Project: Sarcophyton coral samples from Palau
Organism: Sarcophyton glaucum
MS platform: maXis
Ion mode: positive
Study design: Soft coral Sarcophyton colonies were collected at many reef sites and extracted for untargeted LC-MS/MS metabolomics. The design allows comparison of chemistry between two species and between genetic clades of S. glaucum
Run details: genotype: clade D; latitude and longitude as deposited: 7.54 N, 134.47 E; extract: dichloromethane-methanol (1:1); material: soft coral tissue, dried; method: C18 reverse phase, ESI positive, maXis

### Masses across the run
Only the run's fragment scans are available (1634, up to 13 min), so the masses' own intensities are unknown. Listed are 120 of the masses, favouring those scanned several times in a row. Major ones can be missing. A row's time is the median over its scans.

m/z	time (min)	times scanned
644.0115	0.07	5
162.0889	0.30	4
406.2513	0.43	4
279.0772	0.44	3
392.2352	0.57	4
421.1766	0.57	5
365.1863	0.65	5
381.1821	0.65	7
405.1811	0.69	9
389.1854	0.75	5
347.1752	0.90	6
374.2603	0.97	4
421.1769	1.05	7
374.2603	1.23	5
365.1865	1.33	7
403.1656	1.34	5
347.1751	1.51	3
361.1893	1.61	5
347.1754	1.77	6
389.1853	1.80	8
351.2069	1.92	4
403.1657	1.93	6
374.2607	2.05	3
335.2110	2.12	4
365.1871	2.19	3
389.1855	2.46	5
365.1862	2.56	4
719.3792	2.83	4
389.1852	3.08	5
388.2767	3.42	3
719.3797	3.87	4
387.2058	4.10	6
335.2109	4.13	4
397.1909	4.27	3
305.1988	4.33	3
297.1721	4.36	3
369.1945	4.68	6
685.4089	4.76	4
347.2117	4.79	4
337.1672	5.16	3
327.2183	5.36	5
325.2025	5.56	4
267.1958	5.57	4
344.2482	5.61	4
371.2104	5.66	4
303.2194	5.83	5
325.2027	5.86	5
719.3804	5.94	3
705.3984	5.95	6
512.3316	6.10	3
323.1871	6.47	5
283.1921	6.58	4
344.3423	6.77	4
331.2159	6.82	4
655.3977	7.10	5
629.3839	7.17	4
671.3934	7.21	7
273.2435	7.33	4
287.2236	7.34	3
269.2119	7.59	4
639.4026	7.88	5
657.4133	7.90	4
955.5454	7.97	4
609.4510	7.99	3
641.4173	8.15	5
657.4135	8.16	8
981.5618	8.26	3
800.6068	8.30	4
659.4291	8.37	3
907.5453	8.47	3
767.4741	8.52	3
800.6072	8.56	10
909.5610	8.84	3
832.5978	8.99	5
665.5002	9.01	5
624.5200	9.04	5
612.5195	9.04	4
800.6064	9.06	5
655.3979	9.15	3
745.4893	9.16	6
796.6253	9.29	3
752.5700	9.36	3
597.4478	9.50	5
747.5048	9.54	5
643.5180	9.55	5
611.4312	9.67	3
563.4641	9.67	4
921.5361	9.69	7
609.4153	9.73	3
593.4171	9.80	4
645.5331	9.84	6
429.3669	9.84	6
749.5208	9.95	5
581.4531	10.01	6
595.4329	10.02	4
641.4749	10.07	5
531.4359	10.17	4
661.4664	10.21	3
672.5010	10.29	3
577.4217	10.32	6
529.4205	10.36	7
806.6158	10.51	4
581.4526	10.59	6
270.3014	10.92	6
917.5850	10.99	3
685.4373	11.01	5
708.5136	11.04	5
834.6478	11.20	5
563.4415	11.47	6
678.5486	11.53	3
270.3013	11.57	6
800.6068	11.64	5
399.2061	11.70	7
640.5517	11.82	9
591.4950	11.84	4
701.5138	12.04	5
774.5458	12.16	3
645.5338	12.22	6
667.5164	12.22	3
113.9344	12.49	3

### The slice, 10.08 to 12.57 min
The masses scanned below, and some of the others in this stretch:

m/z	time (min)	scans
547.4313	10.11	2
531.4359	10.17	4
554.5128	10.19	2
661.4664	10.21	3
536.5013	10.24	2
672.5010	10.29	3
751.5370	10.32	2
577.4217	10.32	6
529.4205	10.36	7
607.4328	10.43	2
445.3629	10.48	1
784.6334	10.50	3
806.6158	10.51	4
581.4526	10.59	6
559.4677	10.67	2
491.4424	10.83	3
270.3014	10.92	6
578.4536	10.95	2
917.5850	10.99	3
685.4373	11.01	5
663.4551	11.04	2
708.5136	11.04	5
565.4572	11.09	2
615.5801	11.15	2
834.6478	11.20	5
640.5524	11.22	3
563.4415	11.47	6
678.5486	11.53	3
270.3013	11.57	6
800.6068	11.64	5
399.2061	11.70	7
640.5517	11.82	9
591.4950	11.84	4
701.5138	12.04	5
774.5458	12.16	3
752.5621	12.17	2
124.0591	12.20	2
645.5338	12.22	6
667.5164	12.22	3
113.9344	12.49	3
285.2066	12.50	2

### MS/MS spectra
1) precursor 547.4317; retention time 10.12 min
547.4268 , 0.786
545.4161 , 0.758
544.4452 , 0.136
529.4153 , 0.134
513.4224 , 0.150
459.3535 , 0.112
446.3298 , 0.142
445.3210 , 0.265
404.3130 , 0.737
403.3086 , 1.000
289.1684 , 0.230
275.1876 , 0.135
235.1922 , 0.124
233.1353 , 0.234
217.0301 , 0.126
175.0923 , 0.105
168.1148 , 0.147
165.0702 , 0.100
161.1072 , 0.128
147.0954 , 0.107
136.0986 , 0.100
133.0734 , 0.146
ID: Low-mass fragments fit 165.0702 C13H9+, 161.1072 C10H13N2+.

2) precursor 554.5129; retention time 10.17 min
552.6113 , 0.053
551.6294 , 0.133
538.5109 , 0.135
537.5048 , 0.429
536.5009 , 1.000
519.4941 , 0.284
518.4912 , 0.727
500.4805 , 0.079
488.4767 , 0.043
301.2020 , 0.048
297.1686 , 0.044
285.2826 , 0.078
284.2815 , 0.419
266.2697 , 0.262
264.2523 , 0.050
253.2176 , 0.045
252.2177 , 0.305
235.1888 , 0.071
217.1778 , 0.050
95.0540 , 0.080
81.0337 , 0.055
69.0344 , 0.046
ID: Mass differences fit H2O to 536.5009, 2 H2O to 518.4912. Low-mass fragments fit 81.0337 C5H5O+.

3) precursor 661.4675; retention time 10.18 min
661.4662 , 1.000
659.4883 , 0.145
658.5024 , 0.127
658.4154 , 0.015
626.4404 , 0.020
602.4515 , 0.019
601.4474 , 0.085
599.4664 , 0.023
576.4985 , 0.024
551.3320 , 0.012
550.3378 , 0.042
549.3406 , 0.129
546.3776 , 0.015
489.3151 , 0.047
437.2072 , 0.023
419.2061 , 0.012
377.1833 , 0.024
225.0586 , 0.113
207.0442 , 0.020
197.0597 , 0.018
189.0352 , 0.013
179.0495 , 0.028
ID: Tentative composition C37H66NaO8+.

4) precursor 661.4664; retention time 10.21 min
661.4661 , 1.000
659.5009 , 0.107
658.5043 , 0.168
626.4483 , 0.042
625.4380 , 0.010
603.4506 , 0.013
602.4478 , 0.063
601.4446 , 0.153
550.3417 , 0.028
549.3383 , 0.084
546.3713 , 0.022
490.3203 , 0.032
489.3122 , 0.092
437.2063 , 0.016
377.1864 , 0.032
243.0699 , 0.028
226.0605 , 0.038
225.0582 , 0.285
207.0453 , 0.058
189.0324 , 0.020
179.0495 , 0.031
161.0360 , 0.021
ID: Tentative composition C37H66NaO8+.

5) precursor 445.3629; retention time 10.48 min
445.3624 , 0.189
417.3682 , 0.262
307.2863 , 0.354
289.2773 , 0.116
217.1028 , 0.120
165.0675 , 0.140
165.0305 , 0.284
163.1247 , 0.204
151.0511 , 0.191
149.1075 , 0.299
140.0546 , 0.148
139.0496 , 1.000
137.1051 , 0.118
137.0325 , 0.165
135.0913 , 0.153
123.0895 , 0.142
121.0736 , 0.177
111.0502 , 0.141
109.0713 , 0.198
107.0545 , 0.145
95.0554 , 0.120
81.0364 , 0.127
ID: Mass differences fit CO to 417.3682. Low-mass fragments fit 149.1075 C9H13N2+, 135.0913 C8H11N2+.

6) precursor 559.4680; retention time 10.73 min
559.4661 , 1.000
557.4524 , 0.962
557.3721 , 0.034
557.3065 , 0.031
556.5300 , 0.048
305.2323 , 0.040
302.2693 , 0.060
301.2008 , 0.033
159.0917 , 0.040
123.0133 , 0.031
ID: Tentative formulas, best first: C31H63N2O6+ 0.10.

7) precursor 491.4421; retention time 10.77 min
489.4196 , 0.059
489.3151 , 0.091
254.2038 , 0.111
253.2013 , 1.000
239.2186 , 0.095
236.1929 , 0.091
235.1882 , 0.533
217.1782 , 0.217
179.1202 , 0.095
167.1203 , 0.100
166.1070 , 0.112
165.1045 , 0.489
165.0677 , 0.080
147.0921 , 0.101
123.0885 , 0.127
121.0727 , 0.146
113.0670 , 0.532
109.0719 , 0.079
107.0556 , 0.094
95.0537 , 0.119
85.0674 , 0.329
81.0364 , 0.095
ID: Unassigned.

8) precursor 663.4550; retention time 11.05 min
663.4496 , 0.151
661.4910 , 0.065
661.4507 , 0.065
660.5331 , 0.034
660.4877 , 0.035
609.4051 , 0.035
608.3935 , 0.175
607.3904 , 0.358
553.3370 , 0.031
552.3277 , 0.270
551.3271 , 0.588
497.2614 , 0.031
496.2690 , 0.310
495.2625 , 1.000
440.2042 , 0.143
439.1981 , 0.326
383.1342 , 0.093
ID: Composition C42H64O4P+; not identified further. This scan alone may not settle the call.

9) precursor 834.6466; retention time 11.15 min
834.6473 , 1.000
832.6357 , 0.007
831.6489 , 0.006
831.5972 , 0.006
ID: Tentative composition C47H89NNaO9+. This ion alone may not settle the call.

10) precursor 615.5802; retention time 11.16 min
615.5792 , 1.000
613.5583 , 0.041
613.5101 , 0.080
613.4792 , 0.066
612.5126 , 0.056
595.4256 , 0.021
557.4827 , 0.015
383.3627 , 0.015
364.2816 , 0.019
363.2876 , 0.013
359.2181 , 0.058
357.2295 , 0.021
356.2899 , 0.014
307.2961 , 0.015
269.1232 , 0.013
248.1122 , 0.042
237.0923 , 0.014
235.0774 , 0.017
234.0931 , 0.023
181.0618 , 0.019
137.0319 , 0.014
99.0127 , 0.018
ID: Reads as inorganic or metal-containing ion. This scan alone may not settle the call.

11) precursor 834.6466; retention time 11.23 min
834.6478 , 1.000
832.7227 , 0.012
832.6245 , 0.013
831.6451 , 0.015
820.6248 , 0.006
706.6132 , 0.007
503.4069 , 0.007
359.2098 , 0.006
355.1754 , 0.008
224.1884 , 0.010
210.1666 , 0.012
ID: Tentative composition C47H89NNaO9+. This ion alone may not settle the call.

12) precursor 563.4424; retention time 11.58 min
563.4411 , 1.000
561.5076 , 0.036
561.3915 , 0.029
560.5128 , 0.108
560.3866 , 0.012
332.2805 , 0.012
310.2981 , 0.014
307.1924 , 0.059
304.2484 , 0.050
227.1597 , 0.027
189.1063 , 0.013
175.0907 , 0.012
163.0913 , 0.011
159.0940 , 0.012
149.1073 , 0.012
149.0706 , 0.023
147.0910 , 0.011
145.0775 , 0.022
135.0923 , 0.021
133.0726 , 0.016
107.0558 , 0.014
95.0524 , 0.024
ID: Low-mass fragments fit 149.1073 C9H13N2+, 135.0923 C8H11N2+.

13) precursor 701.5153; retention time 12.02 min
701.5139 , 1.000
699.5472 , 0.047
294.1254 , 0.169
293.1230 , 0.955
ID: Tentative formulas, best first: C38H73N2O7S+ 0.35.

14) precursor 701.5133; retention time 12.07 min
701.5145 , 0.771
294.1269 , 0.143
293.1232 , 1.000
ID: Tentative formulas, best first: C38H73N2O7S+ 0.10.

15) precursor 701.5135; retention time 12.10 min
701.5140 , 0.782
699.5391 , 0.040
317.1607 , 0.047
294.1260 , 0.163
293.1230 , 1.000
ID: Tentative formulas, best first: C39H74O8P+ 0.75. Top candidate: [M+H]+ of C39H73O8P.

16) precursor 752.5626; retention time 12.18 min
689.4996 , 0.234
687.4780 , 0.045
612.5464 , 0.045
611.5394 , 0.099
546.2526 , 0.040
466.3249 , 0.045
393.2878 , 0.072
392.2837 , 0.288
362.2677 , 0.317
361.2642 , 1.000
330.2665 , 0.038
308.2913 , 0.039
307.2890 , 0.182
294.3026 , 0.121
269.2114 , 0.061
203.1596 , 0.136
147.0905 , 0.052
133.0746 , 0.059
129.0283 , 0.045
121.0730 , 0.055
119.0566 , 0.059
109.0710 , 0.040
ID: Tentative composition C43H79NO7P+. This scan alone may not settle the call.
Peak assignments:
  612.5464 C37H75NO3P+
  611.5394 C41H71O3+
  269.2114 C16H29O3+

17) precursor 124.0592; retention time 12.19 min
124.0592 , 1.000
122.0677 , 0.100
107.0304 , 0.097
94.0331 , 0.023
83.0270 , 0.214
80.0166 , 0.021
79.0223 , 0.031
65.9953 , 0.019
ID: Tentative composition C2H7N5Na+. This scan alone may not settle the call.

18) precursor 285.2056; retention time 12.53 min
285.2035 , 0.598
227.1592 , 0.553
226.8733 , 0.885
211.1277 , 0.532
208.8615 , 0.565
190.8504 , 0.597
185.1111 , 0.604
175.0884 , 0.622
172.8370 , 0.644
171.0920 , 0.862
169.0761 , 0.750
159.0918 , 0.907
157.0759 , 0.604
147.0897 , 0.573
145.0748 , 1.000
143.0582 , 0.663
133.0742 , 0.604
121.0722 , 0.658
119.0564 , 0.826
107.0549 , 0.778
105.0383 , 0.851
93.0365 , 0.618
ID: No annotation.

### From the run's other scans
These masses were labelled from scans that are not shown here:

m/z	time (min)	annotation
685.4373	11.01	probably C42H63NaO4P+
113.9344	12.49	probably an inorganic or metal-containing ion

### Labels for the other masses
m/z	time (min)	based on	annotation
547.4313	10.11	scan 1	unlabelled
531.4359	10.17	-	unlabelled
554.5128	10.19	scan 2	unlabelled
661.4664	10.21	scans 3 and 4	tentatively C37H66NaO8+
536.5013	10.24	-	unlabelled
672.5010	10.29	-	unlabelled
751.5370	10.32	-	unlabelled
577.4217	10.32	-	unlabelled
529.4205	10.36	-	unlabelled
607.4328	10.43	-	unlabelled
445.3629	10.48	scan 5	unlabelled
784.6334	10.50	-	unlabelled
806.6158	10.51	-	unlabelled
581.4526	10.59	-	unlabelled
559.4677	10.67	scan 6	unlabelled
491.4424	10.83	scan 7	unlabelled
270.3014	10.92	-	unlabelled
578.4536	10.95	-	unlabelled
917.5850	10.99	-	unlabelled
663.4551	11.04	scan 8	probably C42H64O4P+
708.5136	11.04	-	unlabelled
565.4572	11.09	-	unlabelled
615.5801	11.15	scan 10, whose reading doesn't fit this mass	unlabelled
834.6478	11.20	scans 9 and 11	tentatively C47H89NNaO9+
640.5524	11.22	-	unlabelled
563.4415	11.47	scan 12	unlabelled
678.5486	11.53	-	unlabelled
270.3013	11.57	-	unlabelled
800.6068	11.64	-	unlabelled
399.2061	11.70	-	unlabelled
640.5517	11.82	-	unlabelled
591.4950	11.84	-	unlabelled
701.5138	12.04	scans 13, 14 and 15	unlabelled
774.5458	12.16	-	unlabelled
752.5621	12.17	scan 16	tentatively C43H79NO7P+
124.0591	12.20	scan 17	tentatively C2H7N5Na+
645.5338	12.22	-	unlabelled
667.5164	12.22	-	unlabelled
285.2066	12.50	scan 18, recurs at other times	unlabelled (perhaps background, or a peak's tail)